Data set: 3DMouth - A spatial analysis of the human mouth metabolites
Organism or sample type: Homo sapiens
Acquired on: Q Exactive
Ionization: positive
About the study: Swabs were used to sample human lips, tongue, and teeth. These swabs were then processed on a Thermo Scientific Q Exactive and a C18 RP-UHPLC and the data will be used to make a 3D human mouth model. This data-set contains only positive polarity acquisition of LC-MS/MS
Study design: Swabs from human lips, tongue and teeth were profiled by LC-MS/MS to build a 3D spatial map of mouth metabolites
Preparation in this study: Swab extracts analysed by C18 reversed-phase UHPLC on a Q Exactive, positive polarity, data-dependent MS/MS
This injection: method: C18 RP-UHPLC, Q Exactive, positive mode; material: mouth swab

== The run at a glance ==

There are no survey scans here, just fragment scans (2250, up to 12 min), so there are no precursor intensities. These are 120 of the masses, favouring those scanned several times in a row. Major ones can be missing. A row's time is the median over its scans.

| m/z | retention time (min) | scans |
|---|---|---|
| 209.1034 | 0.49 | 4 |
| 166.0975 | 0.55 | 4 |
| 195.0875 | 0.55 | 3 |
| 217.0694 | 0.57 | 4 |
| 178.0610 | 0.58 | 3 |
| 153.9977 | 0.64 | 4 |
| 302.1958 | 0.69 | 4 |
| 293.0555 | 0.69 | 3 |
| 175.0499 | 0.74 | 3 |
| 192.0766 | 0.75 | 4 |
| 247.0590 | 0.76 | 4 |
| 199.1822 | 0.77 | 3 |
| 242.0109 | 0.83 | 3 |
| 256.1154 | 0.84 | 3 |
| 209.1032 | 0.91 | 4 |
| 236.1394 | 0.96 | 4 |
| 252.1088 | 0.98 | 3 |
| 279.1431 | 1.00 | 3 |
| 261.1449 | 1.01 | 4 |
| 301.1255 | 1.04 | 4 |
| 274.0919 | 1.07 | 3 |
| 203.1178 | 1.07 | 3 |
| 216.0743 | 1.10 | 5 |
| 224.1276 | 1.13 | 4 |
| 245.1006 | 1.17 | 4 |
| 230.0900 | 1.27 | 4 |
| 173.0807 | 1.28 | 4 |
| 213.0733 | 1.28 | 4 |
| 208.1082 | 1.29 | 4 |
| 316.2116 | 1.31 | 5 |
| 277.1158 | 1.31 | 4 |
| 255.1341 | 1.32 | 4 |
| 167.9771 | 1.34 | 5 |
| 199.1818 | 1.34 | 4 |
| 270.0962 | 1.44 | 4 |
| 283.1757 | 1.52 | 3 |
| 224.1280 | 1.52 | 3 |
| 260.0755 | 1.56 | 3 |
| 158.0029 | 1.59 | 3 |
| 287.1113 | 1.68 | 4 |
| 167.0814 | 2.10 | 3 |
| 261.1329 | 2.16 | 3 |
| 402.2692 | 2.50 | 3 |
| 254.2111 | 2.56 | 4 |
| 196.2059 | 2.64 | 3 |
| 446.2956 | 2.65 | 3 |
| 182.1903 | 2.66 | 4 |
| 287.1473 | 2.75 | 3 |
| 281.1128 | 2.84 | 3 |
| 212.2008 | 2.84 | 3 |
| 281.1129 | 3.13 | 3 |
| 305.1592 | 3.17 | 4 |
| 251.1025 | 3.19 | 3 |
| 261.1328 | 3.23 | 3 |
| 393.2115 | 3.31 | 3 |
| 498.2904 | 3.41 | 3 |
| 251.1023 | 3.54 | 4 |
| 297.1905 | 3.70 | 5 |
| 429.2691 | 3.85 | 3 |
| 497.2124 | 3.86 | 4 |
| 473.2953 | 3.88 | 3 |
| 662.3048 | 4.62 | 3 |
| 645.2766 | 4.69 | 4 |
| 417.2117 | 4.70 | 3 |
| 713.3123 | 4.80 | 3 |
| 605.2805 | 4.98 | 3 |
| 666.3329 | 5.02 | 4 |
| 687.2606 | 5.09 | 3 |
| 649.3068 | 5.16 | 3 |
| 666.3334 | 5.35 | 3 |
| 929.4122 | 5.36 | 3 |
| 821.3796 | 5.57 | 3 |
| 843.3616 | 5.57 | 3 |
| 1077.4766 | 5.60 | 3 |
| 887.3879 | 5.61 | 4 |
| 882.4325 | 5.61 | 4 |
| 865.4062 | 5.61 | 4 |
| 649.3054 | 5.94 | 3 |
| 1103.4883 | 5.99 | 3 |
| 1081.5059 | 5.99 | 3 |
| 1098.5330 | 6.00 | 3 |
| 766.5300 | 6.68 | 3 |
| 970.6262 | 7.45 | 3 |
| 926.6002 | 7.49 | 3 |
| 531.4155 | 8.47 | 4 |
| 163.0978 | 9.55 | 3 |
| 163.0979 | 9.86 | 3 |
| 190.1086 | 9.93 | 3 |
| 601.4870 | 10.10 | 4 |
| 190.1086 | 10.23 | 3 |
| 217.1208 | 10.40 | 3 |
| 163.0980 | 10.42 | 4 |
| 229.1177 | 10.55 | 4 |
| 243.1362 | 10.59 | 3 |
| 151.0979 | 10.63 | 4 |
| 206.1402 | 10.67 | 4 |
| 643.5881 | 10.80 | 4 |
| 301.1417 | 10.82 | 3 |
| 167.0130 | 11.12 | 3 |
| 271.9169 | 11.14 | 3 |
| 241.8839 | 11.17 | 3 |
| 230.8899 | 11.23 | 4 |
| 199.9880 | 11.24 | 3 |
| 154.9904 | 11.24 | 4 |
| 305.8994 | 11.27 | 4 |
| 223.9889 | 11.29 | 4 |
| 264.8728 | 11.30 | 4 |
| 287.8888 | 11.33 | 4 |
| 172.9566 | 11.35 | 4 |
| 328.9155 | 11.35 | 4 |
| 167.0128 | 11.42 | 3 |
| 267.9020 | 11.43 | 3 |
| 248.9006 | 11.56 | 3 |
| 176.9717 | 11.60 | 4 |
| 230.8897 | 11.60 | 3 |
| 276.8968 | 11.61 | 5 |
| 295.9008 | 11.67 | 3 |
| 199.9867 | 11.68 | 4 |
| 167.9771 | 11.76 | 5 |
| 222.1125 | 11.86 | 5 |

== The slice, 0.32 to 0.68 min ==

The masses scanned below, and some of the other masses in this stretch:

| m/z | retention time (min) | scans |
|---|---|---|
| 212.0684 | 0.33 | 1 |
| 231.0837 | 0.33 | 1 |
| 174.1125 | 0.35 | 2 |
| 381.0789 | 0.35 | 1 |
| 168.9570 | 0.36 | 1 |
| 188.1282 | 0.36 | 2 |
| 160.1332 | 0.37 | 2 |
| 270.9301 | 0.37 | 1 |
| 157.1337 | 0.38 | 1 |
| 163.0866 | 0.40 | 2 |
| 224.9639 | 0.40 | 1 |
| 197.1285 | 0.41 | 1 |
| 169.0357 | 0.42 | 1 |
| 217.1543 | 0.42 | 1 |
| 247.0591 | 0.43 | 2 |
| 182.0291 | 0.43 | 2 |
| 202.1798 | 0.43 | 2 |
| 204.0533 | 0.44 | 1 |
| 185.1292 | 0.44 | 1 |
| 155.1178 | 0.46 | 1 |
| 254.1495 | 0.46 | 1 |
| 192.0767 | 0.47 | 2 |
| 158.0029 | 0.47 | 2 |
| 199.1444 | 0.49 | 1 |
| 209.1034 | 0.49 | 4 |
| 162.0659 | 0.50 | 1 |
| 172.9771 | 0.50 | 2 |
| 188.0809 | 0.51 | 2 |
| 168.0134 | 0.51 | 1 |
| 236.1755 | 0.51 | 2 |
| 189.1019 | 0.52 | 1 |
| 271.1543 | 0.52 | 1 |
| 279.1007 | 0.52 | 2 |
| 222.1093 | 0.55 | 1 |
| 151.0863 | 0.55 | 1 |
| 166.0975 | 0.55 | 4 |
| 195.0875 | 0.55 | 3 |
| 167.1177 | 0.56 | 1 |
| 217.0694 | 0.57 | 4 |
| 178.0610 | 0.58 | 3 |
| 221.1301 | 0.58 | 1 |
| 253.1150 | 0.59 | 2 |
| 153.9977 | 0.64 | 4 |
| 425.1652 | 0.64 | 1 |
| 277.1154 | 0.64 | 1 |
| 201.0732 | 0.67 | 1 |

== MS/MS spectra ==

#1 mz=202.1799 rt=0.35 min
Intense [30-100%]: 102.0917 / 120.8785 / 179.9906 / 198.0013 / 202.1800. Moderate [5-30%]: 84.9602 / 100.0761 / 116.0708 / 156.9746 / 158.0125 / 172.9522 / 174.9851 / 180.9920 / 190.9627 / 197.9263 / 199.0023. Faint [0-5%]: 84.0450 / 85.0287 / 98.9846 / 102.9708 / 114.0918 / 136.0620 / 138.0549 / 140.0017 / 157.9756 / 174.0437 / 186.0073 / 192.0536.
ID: Composition C11H24NO2+; not identified further. Some main peaks are unassigned, so the spectrum may be mixed.

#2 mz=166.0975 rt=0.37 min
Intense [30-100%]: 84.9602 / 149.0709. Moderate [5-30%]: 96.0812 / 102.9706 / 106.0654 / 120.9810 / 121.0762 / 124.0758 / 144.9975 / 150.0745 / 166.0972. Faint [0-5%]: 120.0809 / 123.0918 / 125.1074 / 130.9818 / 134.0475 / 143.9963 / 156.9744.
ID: C8H12N3O+; most likely C8H11N3O as [M+H]+. No structure assigned. Estimated probability 0.97.
Structure candidates for C8H11N3O [M+H]+, most likely first: (3-amino-4-methylphenyl)urea, Cc1ccc(NC(N)=O)cc1N (0.17) | (5-amino-2-methylphenyl)urea, Cc1ccc(N)cc1NC(N)=O (0.03) | none of these (0.80)
Peaks: 96.0812 C6H10N+ | 106.0654 C7H8N+ | 121.0762 C7H9N2+ | 123.0918 C7H11N2+ | 124.0758 C7H10NO+ | 149.0709 C8H9N2O+ | 166.0972 C8H12N3O+ (precursor)

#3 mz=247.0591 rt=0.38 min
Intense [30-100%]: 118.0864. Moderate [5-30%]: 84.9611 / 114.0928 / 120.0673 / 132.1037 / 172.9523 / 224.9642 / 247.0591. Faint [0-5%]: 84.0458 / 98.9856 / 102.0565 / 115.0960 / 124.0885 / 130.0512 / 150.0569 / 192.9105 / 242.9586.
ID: Tentative composition C9H12KN4O2+. This ion alone may not settle the call.

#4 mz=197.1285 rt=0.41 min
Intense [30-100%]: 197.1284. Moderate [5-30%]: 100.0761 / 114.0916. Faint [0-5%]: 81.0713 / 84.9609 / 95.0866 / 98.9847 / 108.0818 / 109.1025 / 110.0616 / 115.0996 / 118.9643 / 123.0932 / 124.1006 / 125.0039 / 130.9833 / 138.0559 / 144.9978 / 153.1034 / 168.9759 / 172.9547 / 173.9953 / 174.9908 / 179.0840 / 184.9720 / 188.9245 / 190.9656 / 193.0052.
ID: Tentative composition C10H17N2O2+. Estimated probability 0.69.
Peaks: 81.0713 C6H9+ | 95.0866 C7H11+ | 100.0761 C5H10NO+ | 108.0818 C7H10N+ | 109.1025 C8H13+ | 110.0616 C6H8NO+ | 114.0916 C6H12NO+ | 123.0932 C7H11N2+ | 138.0559 C7H8NO2+ | 153.1034 C8H13N2O+ | 197.1284 C10H17N2O2+ (precursor)

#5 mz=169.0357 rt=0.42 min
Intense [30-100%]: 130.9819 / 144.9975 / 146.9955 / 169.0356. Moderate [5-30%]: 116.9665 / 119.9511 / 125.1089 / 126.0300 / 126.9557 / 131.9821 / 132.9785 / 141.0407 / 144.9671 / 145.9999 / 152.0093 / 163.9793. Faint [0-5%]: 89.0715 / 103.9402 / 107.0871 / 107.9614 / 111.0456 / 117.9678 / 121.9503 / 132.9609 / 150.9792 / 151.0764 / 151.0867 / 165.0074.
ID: Composition C5H5N4O3+; not identified further. Some main peaks are unassigned, so the spectrum may be mixed.

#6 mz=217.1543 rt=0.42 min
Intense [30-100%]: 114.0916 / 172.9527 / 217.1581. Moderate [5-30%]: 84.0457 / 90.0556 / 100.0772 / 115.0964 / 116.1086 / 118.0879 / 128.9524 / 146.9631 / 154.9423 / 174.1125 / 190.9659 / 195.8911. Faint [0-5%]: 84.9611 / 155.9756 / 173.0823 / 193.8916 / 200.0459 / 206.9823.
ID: C10H21N2O3+; most likely C10H20N2O3 as [M+H]+. No structure assigned. A better scan would help confirm this. Estimated probability 0.80.
Peaks: 84.0457 C4H6NO+ | 90.0556 C3H8NO2+ | 100.0772 C5H10NO+ | 114.0916 C6H12NO+ | 116.1086 C6H14NO+ | 118.0879 C5H12NO2+ | 174.1125 C8H16NO3+

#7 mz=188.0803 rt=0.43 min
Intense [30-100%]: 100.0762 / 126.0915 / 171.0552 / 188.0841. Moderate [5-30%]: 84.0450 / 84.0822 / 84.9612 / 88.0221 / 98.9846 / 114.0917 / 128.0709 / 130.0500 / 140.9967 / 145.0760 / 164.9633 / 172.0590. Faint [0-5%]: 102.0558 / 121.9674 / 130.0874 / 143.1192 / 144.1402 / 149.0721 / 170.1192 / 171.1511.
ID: Elutes with scan 2, and the two masses fit one molecule, C8H11N3O, as [M+H]+ there and [M+Na]+ here. From this scan alone: Composition C10H10N3O+; not identified further. A better scan would help confirm this.

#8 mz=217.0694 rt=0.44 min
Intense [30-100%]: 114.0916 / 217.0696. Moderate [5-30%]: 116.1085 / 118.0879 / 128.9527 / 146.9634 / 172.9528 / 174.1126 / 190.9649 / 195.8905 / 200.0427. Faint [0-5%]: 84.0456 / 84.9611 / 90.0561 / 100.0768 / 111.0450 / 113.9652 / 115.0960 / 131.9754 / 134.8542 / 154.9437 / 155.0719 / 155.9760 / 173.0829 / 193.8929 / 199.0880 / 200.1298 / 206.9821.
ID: Tentative composition C8H10N4NaO2+. This ion alone may not settle the call.

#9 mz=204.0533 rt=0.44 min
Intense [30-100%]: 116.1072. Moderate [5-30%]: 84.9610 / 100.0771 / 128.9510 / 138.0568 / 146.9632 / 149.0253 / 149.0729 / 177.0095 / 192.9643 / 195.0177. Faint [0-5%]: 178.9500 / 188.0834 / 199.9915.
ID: Tentative composition C8H11KN3O+. This ion alone may not settle the call. Some main peaks are unassigned, so the spectrum may be mixed.

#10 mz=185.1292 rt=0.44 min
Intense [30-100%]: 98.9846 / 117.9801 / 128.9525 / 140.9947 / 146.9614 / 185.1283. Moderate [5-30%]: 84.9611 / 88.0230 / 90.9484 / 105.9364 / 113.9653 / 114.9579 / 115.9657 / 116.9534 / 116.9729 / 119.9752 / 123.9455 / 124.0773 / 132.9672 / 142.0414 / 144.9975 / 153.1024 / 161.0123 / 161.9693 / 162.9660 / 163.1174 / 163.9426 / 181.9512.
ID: Tentative composition C9H17N2O2+. A better scan would help confirm this. Some main peaks are unassigned, so the spectrum may be mixed.

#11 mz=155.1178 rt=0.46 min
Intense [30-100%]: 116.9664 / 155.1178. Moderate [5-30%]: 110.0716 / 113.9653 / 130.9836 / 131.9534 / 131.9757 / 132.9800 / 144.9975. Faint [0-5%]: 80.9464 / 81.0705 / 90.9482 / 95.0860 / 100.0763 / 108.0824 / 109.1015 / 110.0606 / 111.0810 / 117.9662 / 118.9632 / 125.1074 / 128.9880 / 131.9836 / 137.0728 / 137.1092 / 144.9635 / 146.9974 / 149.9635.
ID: C8H15N2O+; most likely C8H14N2O as [M+H]+. No structure assigned.

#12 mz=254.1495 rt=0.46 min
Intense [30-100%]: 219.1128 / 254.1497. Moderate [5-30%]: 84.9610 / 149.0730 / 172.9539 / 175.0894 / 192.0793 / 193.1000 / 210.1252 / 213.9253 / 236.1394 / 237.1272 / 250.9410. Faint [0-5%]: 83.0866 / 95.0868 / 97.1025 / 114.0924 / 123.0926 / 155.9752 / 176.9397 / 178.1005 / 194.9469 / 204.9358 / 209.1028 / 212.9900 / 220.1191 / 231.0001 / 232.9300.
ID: Mass differences fit H2O to 236.1394, H2O + NH3 to 219.1128. Low-mass fragments fit 123.0926 C7H11N2+, 97.1025 C7H13+, 95.0868 C7H11+, 83.0866 C6H11+.

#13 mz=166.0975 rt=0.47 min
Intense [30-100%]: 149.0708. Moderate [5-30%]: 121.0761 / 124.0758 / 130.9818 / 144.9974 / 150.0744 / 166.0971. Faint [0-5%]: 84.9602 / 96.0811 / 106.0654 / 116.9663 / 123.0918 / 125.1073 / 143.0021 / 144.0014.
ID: C8H12N3O+; most likely C8H11N3O as [M+H]+. No structure assigned. Estimated probability 0.84.
Structure candidates for C8H11N3O [M+H]+, most likely first: (3-amino-4-methylphenyl)urea, Cc1ccc(NC(N)=O)cc1N (0.25) | (5-amino-2-methylphenyl)urea, Cc1ccc(N)cc1NC(N)=O (0.11) | (3-amino-2-methylphenyl)urea, Cc1c(N)cccc1NC(N)=O (0.03) | none of these (0.61)
Peaks: 121.0761 C7H9N2+ | 124.0758 C7H10NO+ | 149.0708 C8H9N2O+ | 166.0971 C8H12N3O+ (precursor)

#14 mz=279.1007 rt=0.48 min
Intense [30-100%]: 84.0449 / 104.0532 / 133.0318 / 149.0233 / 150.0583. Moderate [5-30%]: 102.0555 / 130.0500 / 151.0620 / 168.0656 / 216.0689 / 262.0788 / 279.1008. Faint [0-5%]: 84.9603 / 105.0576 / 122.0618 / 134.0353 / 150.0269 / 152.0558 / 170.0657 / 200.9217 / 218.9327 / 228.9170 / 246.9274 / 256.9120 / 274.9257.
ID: C10H19N2O5S+; most likely C10H18N2O5S as [M+H]+. No structure assigned. Estimated probability 0.98. Likely class: Carboxylic acids and derivatives.
Structure candidates for C10H18N2O5S [M+H]+, most likely first: gamma-Glutamylmethionine, CSCCC(NC(=O)CCC(N)C(=O)O)C(=O)O (0.11) | none of these (0.89)
Peaks: 84.0449 C4H6NO+ | 102.0555 C4H8NO2+ | 104.0532 C4H10NS+ | 130.0500 C5H8NO3+ | 133.0318 C5H9O2S+ | 149.0233 C8H5O3+ | 150.0583 C5H12NO2S+ | 168.0656 C8H10NO3+ | 216.0689 C9H14NO3S+ | 279.1008 C10H19N2O5S+ (precursor)

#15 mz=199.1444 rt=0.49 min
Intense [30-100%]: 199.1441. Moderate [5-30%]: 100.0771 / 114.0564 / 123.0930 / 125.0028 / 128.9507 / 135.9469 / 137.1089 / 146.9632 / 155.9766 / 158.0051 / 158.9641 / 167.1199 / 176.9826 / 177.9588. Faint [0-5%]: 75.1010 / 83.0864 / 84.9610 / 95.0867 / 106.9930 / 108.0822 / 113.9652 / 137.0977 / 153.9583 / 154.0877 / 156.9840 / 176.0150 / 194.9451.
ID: Tentative composition C10H19N2O2+. This ion alone may not settle the call.

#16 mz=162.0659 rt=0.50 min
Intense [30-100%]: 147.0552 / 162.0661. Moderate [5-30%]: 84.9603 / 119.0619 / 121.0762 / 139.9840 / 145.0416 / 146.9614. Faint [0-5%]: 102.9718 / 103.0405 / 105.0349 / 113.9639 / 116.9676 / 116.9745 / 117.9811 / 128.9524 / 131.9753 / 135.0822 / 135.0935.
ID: Composition C8H8N3O+; not identified further. A better scan would help confirm this.

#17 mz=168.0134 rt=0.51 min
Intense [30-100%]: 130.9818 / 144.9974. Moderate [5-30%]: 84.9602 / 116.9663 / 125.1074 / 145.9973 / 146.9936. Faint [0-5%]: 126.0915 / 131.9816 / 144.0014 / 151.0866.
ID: Likely inorganic or metal-containing ion. A better scan would help confirm this. Estimated probability 0.78.

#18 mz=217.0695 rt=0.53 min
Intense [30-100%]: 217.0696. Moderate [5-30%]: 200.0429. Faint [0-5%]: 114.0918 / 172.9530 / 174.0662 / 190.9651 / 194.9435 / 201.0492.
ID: Composition C8H10N4NaO2+; not identified further. This ion alone may not settle the call. Estimated probability 0.98.
Peaks: 200.0429 C8H7N3NaO2+ | 217.0696 C8H10N4NaO2+ (precursor)

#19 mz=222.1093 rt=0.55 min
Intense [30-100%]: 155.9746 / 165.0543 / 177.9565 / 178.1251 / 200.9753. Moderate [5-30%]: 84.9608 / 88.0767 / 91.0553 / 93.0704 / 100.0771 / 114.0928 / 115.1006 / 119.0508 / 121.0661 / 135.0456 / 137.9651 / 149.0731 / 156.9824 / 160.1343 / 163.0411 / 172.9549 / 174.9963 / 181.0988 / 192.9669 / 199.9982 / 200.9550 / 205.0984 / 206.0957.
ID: Low-mass fragments fit 93.0704 C7H9+, 88.0767 C4H10NO+.

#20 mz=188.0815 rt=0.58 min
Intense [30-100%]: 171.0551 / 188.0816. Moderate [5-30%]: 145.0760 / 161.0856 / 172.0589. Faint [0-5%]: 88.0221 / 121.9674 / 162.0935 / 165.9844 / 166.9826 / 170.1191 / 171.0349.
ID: This mass peaks at the same time as that of scan 2, and the two masses fit one molecule, C8H11N3O, as [M+H]+ there and [M+Na]+ here. From this scan alone: C10H10N3O+; most likely C10H9N3O as [M+H]+. No structure assigned. Estimated probability 0.92.
Peaks: 145.0760 C9H9N2+ | 171.0551 C10H7N2O+ | 188.0816 C10H10N3O+ (precursor)

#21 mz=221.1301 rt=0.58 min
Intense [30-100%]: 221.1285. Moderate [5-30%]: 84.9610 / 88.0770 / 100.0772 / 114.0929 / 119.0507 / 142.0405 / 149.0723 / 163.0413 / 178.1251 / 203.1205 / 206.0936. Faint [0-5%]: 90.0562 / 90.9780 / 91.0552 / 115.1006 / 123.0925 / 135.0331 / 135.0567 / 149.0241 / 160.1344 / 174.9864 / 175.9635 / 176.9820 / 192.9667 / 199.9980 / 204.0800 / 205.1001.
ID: Composition C12H17N2O2+; not identified further. A better scan would help confirm this.

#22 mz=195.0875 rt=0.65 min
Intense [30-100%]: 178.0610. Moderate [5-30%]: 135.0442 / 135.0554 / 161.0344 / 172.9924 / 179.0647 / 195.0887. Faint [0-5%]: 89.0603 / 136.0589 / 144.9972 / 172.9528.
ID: Composition C8H11N4O2+; not identified further. Estimated probability 1.00.
Structure candidates for C8H10N4O2 [M+H]+, most likely first: [3-(carbamoylamino)phenyl]urea, NC(=O)Nc1cccc(NC(N)=O)c1 (0.38) | 3-(2-carbamoylhydrazinyl)benzamide, NC(=O)NNc1cccc(C(N)=O)c1 (0.04) | none of these (0.58)
Peaks: 135.0554 C7H7N2O+ | 178.0610 C8H8N3O2+ | 195.0887 C8H11N4O2+ (precursor)

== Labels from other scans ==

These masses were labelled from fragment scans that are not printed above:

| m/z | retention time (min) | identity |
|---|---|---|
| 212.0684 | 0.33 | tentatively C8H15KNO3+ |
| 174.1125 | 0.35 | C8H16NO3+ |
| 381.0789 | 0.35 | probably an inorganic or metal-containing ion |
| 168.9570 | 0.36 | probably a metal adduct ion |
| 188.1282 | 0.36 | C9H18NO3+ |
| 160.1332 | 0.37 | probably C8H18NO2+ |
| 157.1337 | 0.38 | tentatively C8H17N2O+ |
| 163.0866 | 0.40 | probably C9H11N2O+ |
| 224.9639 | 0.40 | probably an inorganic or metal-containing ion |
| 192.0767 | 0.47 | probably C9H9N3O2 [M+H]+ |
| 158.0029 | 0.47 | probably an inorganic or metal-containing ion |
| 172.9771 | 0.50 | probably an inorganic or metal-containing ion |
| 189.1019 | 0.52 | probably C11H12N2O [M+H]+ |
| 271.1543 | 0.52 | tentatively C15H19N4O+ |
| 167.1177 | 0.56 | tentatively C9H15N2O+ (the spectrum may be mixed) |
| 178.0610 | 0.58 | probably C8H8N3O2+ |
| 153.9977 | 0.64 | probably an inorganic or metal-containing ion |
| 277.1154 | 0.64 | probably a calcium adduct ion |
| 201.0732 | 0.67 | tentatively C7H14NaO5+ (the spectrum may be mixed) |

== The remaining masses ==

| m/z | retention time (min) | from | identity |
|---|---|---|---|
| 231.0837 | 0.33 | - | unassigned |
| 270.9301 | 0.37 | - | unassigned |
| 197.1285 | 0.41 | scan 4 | tentatively C10H17N2O2+ |
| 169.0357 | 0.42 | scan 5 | probably C5H5N4O3+ (the spectrum may be mixed) |
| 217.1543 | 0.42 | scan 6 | probably C10H20N2O3 [M+H]+ |
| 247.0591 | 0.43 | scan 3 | tentatively C9H12KN4O2+ |
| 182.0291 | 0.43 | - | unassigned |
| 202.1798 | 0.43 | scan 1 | probably C11H24NO2+ (the spectrum may be mixed) |
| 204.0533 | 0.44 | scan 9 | tentatively C8H11KN3O+ (the spectrum may be mixed) |
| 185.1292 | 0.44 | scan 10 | tentatively C9H17N2O2+ (the spectrum may be mixed) |
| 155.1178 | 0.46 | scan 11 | probably C8H14N2O [M+H]+ |
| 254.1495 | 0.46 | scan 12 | unassigned |
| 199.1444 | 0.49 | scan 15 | tentatively C10H19N2O2+ |
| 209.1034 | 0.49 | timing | probably [M+NH4]+ of the molecule that gives 192.0767 (C9H9N3O2) |
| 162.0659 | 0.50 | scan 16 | probably C8H8N3O+ |
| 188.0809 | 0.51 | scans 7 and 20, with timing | probably C10H9N3O [M+H]+, though it may just be [M+Na]+ of the molecule that gives 166.0975 (C8H11N3O) |
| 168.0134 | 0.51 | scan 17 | probably an inorganic or metal-containing ion |
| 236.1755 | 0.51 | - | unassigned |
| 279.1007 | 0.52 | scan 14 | probably C10H18N2O5S [M+H]+ |
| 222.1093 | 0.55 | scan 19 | unassigned |
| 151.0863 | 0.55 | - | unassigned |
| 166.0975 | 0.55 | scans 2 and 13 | probably C8H11N3O [M+H]+ |
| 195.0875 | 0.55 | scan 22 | C8H11N4O2+ |
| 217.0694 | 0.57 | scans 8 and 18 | tentatively C8H10N4NaO2+ |
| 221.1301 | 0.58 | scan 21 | probably C12H17N2O2+ |
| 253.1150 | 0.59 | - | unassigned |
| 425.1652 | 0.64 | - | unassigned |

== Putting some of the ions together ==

- At 0.47 min, 2 masses probably come from one molecule, C9H9N3O2: 192.0767 [M+H]+ and 209.1034 [M+NH4]+.